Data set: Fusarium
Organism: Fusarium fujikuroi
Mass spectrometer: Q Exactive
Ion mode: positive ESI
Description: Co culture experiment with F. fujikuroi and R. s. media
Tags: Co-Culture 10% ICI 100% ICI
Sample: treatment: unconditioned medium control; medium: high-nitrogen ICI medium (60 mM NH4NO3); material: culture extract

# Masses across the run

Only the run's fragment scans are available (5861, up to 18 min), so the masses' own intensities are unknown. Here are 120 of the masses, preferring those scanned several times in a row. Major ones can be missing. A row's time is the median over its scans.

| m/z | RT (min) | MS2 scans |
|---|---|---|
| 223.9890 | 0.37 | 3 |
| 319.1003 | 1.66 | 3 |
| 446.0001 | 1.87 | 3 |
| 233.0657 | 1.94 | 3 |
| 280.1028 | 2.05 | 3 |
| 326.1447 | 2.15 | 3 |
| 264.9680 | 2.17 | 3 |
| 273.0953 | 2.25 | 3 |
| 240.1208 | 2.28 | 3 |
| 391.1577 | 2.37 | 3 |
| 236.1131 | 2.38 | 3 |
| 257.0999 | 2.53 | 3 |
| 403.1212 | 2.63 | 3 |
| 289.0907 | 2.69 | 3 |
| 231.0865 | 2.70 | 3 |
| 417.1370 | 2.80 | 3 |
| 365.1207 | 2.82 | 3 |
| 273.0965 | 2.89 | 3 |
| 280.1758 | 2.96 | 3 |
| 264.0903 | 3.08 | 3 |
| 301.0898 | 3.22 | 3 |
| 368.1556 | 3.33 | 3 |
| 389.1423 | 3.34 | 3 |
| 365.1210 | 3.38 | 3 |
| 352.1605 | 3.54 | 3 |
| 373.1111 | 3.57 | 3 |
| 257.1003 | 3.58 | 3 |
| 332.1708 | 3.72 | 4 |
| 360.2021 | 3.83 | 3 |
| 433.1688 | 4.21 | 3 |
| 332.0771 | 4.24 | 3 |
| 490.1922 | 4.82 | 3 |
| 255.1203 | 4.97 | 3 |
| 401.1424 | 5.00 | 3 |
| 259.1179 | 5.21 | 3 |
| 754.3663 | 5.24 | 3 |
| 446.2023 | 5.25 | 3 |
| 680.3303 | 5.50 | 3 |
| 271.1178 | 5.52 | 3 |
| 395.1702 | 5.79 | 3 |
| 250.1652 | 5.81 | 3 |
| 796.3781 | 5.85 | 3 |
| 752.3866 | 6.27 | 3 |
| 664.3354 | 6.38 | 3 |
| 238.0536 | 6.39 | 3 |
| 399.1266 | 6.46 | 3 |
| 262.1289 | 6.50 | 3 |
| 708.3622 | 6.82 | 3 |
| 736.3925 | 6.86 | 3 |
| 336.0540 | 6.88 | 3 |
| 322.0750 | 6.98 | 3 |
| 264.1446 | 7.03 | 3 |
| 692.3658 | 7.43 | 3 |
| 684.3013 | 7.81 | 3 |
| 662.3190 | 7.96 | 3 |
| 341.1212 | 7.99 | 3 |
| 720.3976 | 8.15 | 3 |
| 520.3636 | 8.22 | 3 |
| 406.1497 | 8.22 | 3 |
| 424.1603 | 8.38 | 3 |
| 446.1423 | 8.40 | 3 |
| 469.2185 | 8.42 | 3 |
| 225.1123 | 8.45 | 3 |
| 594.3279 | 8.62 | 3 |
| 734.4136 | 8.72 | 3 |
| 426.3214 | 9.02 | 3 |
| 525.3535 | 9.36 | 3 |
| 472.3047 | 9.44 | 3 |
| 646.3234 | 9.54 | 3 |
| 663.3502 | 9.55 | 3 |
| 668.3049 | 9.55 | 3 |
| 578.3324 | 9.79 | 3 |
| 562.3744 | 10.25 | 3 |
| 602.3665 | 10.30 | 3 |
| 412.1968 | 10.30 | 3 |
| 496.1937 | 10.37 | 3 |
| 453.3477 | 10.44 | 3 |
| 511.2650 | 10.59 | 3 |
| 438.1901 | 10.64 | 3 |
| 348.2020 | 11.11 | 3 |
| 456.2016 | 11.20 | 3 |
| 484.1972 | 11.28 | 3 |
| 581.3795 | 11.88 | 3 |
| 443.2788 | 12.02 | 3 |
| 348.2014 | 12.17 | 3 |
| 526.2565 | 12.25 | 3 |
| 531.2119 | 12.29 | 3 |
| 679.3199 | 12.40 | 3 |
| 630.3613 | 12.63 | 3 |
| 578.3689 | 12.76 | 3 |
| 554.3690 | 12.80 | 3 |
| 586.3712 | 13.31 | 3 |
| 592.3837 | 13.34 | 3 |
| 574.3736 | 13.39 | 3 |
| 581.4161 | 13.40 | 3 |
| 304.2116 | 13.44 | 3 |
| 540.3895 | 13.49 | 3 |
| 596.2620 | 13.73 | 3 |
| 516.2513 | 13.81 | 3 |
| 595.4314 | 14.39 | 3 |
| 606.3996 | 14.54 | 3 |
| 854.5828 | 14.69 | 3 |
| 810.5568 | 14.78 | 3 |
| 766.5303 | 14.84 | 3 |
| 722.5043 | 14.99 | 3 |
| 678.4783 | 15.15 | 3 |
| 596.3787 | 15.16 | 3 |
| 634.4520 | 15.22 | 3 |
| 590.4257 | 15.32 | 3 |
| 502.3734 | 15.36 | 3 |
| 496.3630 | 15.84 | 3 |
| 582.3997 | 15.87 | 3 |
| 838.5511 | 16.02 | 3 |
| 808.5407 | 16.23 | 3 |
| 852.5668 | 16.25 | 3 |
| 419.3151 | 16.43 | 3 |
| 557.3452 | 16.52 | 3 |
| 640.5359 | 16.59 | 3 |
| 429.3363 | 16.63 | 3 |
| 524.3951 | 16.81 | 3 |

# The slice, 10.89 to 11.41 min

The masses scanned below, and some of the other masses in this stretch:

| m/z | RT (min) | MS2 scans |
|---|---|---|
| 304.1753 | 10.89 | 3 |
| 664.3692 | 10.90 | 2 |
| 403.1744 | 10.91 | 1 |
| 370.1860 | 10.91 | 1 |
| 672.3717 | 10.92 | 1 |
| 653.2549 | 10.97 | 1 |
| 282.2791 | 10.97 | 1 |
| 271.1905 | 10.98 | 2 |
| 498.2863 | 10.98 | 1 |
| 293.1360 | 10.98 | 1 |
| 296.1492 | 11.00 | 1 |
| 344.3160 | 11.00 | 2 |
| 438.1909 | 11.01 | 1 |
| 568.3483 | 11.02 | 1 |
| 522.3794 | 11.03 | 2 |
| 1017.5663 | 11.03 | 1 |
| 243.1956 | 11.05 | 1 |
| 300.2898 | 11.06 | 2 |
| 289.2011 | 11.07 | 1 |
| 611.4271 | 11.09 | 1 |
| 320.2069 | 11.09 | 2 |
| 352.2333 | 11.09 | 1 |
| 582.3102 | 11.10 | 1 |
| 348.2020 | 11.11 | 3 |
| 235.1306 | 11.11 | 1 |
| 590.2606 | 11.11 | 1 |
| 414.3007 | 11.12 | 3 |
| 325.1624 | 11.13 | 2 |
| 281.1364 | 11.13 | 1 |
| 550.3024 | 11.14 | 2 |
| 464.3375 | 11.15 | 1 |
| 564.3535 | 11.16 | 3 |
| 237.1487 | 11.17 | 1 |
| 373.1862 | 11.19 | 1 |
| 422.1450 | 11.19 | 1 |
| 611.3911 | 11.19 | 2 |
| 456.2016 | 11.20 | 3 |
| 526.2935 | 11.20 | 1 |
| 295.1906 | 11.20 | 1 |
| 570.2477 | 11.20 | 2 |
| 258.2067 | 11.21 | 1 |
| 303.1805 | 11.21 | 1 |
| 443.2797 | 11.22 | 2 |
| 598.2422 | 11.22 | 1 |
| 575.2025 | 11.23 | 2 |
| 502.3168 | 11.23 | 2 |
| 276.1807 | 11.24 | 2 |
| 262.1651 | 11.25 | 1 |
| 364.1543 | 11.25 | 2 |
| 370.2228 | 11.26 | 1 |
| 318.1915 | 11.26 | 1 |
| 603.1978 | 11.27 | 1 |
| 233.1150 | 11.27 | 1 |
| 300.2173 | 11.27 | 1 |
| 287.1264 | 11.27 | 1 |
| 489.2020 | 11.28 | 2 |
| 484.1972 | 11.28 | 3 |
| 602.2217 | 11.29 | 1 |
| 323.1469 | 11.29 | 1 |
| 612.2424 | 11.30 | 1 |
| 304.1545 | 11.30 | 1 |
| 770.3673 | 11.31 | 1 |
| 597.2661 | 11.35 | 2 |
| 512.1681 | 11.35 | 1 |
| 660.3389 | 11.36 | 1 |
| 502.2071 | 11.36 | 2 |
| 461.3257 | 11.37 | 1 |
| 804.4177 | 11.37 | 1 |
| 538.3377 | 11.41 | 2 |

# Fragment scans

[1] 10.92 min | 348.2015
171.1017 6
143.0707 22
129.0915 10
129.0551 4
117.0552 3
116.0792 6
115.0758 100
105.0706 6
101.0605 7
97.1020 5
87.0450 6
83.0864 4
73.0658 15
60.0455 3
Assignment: Ion C16H30NO7+, likely [M+NH4]+ of C16H26O7; structure open. Estimated probability 0.87.
Peak formulas, by exact mass: 171.1017: C9H15O3+ | 129.0915: C7H13O2+ | 115.0758: C6H11O2+ | 105.0706: C8H9+ | 101.0605: C5H9O2+ | 97.1020: C7H13+ | 87.0450: C4H7O2+ | 73.0658: C4H9O+

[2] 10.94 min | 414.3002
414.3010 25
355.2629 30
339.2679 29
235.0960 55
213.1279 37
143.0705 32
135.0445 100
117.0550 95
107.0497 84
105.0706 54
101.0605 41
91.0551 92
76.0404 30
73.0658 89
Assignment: Ion formula probably C26H40NO3+. May be an in-source fragment. Estimated probability 0.89.
Peak formulas, by exact mass: 414.3010: C26H40NO3+ precursor | 355.2629: C24H35O2+ (loss of C2H5NO) | 339.2679: C24H35O+ (loss of C2H5NO2) | 213.1279: C15H17O+ | 135.0445: C8H7O2+ | 117.0550: C5H9O3+ | 107.0497: C7H7O+ | 105.0706: C8H9+ | 101.0605: C5H9O2+ | 91.0551: C7H7+ | 76.0404: C2H6NO2+ | 73.0658: C4H9O+

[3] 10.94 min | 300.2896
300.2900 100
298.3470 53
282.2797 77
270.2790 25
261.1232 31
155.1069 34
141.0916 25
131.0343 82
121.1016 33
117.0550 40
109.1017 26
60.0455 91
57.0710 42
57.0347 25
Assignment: Composition C18H38NO2+; not identified further. Estimated probability 0.98.
Peak formulas, by exact mass: 300.2900: C18H38NO2+ precursor | 282.2797: C18H36NO+ (loss of H2O) | 270.2790: C17H36NO+ (loss of CH2O) | 155.1069: C9H15O2+ | 141.0916: C8H13O2+ | 121.1016: C9H13+ | 109.1017: C8H13+ | 60.0455: C2H6NO+
Structure candidates for C18H37NO2 [M+H]+, most likely first: 3-dehydro-sphinganine, CCCCCCCCCCCCCCCC(=O)C(N)CO, p=13% | Pachastrissamine, CCCCCCCCCCCCCCC1OCC(N)C1O, p=6% | none of these, p=81%

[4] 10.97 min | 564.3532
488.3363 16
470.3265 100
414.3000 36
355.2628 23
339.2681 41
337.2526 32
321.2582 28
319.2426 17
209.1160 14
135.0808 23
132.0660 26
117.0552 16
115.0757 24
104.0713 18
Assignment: Ion C31H50NO8+, likely [M+H]+ of C31H49NO8; structure open. Estimated probability 0.84. Class: Steroids and steroid derivatives.
Peak formulas, by exact mass: 470.3265: C29H44NO4+ (loss of C2H6O4) | 414.3000: C26H40NO3+ | 355.2628: C24H35O2+ | 339.2681: C24H35O+ | 337.2526: C24H33O+ | 321.2582: C24H33+ | 135.0808: C9H11O+ | 132.0660: C5H10NO3+ | 117.0552: C5H9O3+ | 115.0757: C6H11O2+ | 104.0713: C4H10NO2+

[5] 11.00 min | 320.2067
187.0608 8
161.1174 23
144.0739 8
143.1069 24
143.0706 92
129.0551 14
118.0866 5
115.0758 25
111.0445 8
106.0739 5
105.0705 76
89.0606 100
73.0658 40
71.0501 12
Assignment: Ion C15H30NO6+, likely [M+NH4]+ of C15H26O6; structure open. Estimated probability 0.94.
Peak formulas, by exact mass: 161.1174: C8H17O3+ | 143.1069: C8H15O2+ | 129.0551: C6H9O3+ | 115.0758: C6H11O2+ | 111.0445: C6H7O2+ | 105.0705: C8H9+ | 89.0606: C4H9O2+ | 73.0658: C4H9O+ | 71.0501: C4H7O+

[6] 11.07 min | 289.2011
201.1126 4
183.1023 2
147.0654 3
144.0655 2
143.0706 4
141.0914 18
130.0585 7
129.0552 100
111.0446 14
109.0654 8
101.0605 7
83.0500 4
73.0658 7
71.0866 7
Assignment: Ion C15H29O5+, likely [M+H]+ of C15H28O5; structure open. Estimated probability 0.99. Class: Fatty Acyls.
Peak formulas, by exact mass: 201.1126: C10H17O4+ (loss of C5H12O) | 141.0914: C8H13O2+ | 129.0552: C6H9O3+ | 111.0446: C6H7O2+ | 109.0654: C7H9O+ | 101.0605: C5H9O2+ | 83.0500: C5H7O+ | 73.0658: C4H9O+ | 71.0866: C5H11+

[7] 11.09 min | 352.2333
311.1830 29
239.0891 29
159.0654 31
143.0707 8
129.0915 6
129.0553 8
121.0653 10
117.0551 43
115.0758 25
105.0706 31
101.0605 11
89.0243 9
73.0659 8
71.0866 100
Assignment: Low-mass fragments fit 129.0915 C7H13O2+, 129.0553 C6H9O3+, 121.0653 C8H9O+, 117.0551 C5H9O3+, 115.0758 C6H11O2+, 105.0706 C8H9+, 101.0605 C5H9O2+, 89.0243 C3H5O3+. No confident formula. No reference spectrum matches.

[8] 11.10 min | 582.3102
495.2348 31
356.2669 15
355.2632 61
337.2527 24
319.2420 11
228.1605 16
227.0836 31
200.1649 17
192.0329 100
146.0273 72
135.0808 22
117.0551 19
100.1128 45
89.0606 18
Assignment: Low-mass fragments fit 135.0808 C9H11O+, 117.0551 C5H9O3+, 100.1128 C6H14N+, 89.0606 C4H9O2+. No confident formula. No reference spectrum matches.

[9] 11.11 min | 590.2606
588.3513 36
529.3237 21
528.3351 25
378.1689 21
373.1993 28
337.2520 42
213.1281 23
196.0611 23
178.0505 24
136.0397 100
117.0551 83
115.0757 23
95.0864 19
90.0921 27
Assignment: Low-mass fragments fit 117.0551 C5H9O3+, 115.0757 C6H11O2+, 95.0864 C7H11+, 90.0921 C4H12NO+. No confident formula. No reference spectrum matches.

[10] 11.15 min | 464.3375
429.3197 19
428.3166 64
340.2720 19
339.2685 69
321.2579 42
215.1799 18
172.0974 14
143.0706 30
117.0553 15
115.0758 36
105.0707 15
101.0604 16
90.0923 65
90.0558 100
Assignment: Level 3: C27H45NO5 | [M+H]+ | Ala-DCA or isomer | CC(NC(=O)CCC(C)C1CCC2C3CCC4CC(O)CCC4(C)C3CC(O)C12C)C(=O)O The spectrum does not separate it from Ala-HDCA (CC(NC(=O)CCC(C)C1CCC2C3CC(O)C4CC(O)CCC4(C)C3CCC12C)C(=O)O).
Peak formulas, by exact mass: 428.3166: C27H42NO3+ (loss of 2 H2O) | 339.2685: C24H35O+ | 321.2579: C24H33+ | 215.1799: C16H23+ | 172.0974: C8H14NO3+ | 105.0707: C8H9+ | 90.0558: C3H8NO2+

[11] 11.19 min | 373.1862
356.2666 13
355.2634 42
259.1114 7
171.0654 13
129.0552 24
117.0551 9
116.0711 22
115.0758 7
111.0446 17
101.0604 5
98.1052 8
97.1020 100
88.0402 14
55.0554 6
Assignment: Low-mass fragments fit 129.0552 C6H9O3+, 117.0551 C5H9O3+, 116.0711 C5H10NO2+, 115.0758 C6H11O2+, 111.0446 C6H7O2+, 101.0604 C5H9O2+, 97.1020 C7H13+, 88.0402 C3H6NO2+. No confident formula. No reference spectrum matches.

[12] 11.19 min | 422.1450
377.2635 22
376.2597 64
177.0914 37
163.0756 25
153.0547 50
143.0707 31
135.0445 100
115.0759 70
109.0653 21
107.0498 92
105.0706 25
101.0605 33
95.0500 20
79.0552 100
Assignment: Ranked ion formulas (unconfirmed): C20H24NO9+, score 0.57. If C20H24NO9+: peaks explained: 177.0914 C11H13O2+, 163.0756 C10H11O2+, 153.0547 C8H9O3+, 135.0445 C8H7O2+, 115.0759 C6H11O2+, 109.0653 C7H9O+, 107.0498 C7H7O+, 105.0706 C8H9+, 101.0605 C5H9O2+, 95.0500 C6H7O+, 79.0552 C6H7+. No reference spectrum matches.

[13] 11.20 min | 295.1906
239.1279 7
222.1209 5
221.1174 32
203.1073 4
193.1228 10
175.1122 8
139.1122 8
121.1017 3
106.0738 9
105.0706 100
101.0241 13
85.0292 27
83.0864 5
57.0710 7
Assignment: Ion C17H27O4+, likely [M+H]+ of C17H26O4; structure open. Estimated probability 0.94.
Peak formulas, by exact mass: 239.1279: C13H19O4+ (loss of C4H8) | 221.1174: C13H17O3+ (loss of C4H10O) | 193.1228: C12H17O2+ | 175.1122: C12H15O+ | 139.1122: C9H15O+ | 105.0706: C8H9+ | 101.0241: C4H5O3+ | 85.0292: C4H5O2+ | 83.0864: C6H11+ | 57.0710: C4H9+

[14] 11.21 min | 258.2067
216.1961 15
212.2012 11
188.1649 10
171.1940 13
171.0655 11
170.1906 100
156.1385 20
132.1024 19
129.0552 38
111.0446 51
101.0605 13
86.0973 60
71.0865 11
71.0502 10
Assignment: Ion C14H28NO3+, likely [M+H]+ of C14H27NO3; structure open. Estimated probability 0.99. Class: Carboxylic acids and derivatives.
Peak formulas, by exact mass: 216.1961: C12H26NO2+ (loss of C2H2O) | 212.2012: C13H26NO+ (loss of CH2O2) | 188.1649: C10H22NO2+ (loss of C4H6O) | 170.1906: C11H24N+ (loss of C3H4O3) | 156.1385: C9H18NO+ | 132.1024: C6H14NO2+ | 129.0552: C6H9O3+ | 111.0446: C6H7O2+ | 101.0605: C5H9O2+ | 86.0973: C5H12N+ | 71.0865: C5H11+ | 71.0502: C4H7O+
Structure candidates for C14H27NO3 [M+H]+, most likely first: 2-acetamidododecanoic acid, CCCCCCCCCCC(NC(C)=O)C(=O)O, p=19% | Leu-C8:0, CCCCCCCC(=O)NC(CC(C)C)C(=O)O, p=5% | none of these, p=76%

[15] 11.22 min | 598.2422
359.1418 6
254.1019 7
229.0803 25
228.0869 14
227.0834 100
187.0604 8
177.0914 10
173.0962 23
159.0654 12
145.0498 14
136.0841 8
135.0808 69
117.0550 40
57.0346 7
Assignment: Low-mass fragments fit 135.0808 C9H11O+, 117.0550 C5H9O3+. No confident formula. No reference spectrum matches.

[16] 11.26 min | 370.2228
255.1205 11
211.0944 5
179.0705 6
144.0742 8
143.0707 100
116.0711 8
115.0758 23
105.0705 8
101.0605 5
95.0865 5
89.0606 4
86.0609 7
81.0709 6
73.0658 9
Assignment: Ion formula probably C20H28N5O2+. The call may need more than this one scan. Some main peaks are unassigned, so the spectrum may be mixed.

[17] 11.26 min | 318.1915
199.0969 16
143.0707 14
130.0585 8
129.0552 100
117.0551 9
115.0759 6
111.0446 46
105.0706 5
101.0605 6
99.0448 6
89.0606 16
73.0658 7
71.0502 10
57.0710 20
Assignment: Ion C15H28NO6+, likely [M+NH4]+ of C15H24O6; structure open. Estimated probability 0.99.
Peak formulas, by exact mass: 199.0969: C10H15O4+ | 129.0552: C6H9O3+ | 117.0551: C5H9O3+ | 115.0759: C6H11O2+ | 111.0446: C6H7O2+ | 105.0706: C8H9+ | 101.0605: C5H9O2+ | 99.0448: C5H7O2+ | 89.0606: C4H9O2+ | 73.0658: C4H9O+ | 71.0502: C4H7O+ | 57.0710: C4H9+

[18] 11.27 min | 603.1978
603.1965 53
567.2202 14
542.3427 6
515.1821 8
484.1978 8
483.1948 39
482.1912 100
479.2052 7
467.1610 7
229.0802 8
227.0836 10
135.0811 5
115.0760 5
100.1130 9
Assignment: Low-mass fragments fit 115.0760 C6H11O2+, 100.1130 C6H14N+. No confident formula. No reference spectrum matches.

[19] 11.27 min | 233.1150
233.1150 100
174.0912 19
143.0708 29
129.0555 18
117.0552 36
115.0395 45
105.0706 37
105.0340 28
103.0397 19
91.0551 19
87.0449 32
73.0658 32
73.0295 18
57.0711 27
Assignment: Composition C12H18NaO3+; not identified further. This ion alone may not settle the call. Estimated probability 0.94.
Peak formulas, by exact mass: 233.1150: C12H18NaO3+ precursor | 129.0555: C6H9O3+ | 117.0552: C5H9O3+ | 115.0395: C5H7O3+ | 105.0706: C8H9+ | 105.0340: C7H5O+ | 103.0397: C4H7O3+ | 91.0551: C7H7+ | 87.0449: C4H7O2+ | 73.0658: C4H9O+ | 73.0295: C3H5O2+

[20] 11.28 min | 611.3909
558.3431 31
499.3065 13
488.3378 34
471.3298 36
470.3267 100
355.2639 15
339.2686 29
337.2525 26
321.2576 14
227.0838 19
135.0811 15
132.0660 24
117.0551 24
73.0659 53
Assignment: Low-mass fragments fit 135.0811 C9H11O+, 132.0660 C5H10NO3+, 117.0551 C5H9O3+. No confident formula. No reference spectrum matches.

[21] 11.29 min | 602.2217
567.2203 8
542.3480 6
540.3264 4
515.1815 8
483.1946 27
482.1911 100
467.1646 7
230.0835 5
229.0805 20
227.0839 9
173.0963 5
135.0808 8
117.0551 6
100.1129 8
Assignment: Low-mass fragments fit 135.0808 C9H11O+, 117.0551 C5H9O3+, 100.1129 C6H14N+. No confident formula. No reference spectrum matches.

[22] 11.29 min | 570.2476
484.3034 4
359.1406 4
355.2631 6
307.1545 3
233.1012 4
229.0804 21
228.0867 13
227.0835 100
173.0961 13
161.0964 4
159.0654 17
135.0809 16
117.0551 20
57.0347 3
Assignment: Low-mass fragments fit 135.0809 C9H11O+, 117.0551 C5H9O3+. No confident formula. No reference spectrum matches.

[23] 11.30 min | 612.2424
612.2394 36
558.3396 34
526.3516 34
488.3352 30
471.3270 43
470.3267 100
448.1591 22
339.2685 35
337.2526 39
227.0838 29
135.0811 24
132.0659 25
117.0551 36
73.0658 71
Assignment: Low-mass fragments fit 135.0811 C9H11O+, 132.0659 C5H10NO3+, 117.0551 C5H9O3+. No confident formula. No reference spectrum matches.

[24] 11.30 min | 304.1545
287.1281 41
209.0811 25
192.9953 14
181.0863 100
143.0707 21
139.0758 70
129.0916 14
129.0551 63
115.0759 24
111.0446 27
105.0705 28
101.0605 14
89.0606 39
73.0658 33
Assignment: Ion C17H22NO4+, likely [M+NH4]+ of C17H18O4; structure open. Estimated probability 0.99.
Peak formulas, by exact mass: 287.1281: C17H19O4+ (loss of NH3) | 209.0811: C11H13O4+ (loss of C6H9N) | 181.0863: C10H13O3+ | 139.0758: C8H11O2+ | 129.0916: C7H13O2+ | 129.0551: C6H9O3+ | 115.0759: C6H11O2+ | 111.0446: C6H7O2+ | 105.0705: C8H9+ | 101.0605: C5H9O2+ | 73.0658: C4H9O+

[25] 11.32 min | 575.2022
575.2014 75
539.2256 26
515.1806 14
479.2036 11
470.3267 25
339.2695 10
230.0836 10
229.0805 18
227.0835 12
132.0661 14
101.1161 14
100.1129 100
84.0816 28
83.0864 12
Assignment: Neutral losses: HCl to 539.2256. Low-mass fragments fit 132.0661 C5H10NO3+, 100.1129 C6H14N+, 84.0816 C5H10N+, 83.0864 C6H11+. No confident formula. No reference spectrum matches.

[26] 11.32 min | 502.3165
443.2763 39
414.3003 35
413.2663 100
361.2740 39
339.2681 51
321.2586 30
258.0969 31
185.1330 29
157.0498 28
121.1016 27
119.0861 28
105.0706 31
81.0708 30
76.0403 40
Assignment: Ion formula probably C29H44NO6+. This ion alone may not settle the call. Estimated probability 0.78.
Peak formulas, by exact mass: 414.3003: C26H40NO3+ (loss of C3H4O3) | 361.2740: C23H37O3+ | 339.2681: C24H35O+ | 321.2586: C24H33+ | 258.0969: C11H16NO6+ | 185.1330: C14H17+ | 157.0498: C7H9O4+ | 121.1016: C9H13+ | 119.0861: C9H11+ | 105.0706: C8H9+ | 81.0708: C6H9+ | 76.0403: C2H6NO2+

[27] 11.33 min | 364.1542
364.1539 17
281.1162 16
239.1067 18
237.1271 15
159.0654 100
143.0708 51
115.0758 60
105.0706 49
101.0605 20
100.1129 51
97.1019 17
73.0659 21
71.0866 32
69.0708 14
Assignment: Composition C22H22NO4+; not identified further. A better scan would help confirm this. Estimated probability 0.96.
Peak formulas, by exact mass: 364.1539: C22H22NO4+ precursor | 239.1067: C16H15O2+ | 237.1271: C17H17O+ | 159.0654: C7H11O4+ | 115.0758: C6H11O2+ | 105.0706: C8H9+ | 101.0605: C5H9O2+ | 100.1129: C6H14N+ | 97.1019: C7H13+ | 73.0659: C4H9O+ | 71.0866: C5H11+ | 69.0708: C5H9+

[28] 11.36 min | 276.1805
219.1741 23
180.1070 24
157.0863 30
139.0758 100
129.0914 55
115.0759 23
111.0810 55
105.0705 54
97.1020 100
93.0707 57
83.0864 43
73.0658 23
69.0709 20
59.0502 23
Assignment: Ion formula probably C13H26NO5+. Estimated probability 0.80.
Peak formulas, by exact mass: 157.0863: C8H13O3+ | 139.0758: C8H11O2+ | 129.0914: C7H13O2+ | 115.0759: C6H11O2+ | 111.0810: C7H11O+ | 105.0705: C8H9+ | 97.1020: C7H13+ | 93.0707: C7H9+ | 83.0864: C6H11+ | 73.0658: C4H9O+ | 69.0709: C5H9+ | 59.0502: C3H7O+

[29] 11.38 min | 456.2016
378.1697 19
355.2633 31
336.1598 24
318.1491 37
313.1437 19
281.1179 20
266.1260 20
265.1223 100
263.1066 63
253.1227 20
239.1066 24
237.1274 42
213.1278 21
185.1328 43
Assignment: Ion C25H30NO7+, likely [M+H]+ of C25H29NO7; structure open. Estimated probability 0.81.
Peak formulas, by exact mass: 378.1697: C23H24NO4+ (loss of C2H6O3) | 336.1598: C21H22NO3+ | 318.1491: C21H20NO2+ | 313.1437: C19H21O4+ | 281.1179: C18H17O3+ | 265.1223: C18H17O2+ | 263.1066: C18H15O2+ | 253.1227: C17H17O2+ | 239.1066: C16H15O2+ | 237.1274: C17H17O+ | 213.1278: C15H17O+ | 185.1328: C14H17+

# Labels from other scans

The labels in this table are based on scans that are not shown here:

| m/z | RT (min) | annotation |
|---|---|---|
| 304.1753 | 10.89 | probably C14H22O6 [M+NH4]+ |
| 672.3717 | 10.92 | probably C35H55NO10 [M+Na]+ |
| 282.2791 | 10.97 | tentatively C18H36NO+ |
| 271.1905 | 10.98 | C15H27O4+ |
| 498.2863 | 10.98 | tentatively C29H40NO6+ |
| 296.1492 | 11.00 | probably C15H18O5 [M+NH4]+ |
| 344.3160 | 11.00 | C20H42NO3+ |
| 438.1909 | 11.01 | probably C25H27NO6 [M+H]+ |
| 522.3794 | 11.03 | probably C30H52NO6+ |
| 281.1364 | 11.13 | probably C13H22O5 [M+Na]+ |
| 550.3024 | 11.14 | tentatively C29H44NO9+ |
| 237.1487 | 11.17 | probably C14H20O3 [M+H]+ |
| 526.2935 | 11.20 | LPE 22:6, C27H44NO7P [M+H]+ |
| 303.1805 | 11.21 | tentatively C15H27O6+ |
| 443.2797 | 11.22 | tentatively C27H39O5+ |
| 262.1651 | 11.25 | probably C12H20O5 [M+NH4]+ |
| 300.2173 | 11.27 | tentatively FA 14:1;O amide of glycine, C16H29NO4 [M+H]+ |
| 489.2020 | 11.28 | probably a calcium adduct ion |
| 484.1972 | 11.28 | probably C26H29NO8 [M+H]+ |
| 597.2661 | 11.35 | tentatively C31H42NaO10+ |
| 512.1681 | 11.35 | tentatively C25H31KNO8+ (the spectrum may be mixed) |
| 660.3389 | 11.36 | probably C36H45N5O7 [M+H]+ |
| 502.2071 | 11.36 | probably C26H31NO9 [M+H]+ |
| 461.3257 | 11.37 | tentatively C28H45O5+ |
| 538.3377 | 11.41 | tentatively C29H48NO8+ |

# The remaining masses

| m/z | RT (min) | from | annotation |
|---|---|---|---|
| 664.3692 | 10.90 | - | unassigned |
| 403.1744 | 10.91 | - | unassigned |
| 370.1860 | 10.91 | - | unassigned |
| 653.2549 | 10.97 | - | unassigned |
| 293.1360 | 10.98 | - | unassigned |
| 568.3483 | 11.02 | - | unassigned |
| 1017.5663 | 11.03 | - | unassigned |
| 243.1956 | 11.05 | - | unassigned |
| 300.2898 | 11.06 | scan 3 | C18H38NO2+ |
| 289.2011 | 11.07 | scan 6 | probably C15H28O5 [M+H]+ |
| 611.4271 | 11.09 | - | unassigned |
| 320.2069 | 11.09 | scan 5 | probably C15H26O6 [M+NH4]+ |
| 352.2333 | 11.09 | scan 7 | unassigned |
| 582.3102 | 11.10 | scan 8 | unassigned |
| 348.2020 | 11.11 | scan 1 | probably C16H26O7 [M+NH4]+ |
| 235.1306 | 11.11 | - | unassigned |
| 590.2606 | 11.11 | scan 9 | unassigned |
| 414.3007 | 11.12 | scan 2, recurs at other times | tentatively C26H40NO3+ (perhaps background, or a peak's tail) |
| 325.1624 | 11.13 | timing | probably [M+Na]+ of the molecule that gives 320.2069 (C15H26O6) |
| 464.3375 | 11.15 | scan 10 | tentatively Ala-DCA or an isomer, C27H45NO5 [M+H]+ |
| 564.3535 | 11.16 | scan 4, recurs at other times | probably C31H49NO8 [M+H]+ (perhaps background, or a peak's tail) |
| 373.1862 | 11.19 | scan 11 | unassigned |
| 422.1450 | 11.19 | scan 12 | unassigned |
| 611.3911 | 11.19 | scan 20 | unassigned |
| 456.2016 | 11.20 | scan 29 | probably C25H29NO7 [M+H]+ |
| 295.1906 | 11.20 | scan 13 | probably C17H26O4 [M+H]+ |
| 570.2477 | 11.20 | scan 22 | unassigned |
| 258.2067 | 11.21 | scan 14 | probably C14H27NO3 [M+H]+ |
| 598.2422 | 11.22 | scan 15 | unassigned |
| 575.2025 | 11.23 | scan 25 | unassigned |
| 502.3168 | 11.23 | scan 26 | tentatively C29H44NO6+ |
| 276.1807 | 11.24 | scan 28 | tentatively C13H26NO5+ |
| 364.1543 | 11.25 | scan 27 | probably C22H22NO4+ |
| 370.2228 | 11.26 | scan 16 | tentatively C20H28N5O2+ (the spectrum may be mixed) |
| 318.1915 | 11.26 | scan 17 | probably C15H24O6 [M+NH4]+ |
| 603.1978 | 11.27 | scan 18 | unassigned |
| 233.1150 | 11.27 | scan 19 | probably C12H18NaO3+ |
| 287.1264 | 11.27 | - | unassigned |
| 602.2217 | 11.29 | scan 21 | unassigned |
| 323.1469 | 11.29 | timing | probably [M+Na]+ of the molecule that gives 318.1915 (C15H24O6) |
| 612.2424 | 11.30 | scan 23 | unassigned |
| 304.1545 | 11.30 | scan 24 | probably C17H18O4 [M+NH4]+ |
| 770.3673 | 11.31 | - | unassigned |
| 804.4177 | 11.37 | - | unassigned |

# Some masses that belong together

- At 11.09 min, 2 masses probably come from one molecule, C15H26O6: 320.2069 [M+NH4]+ and 325.1624 [M+Na]+.
- At 11.26 min, 2 masses probably come from one molecule, C15H24O6: 318.1915 [M+NH4]+ and 323.1469 [M+Na]+.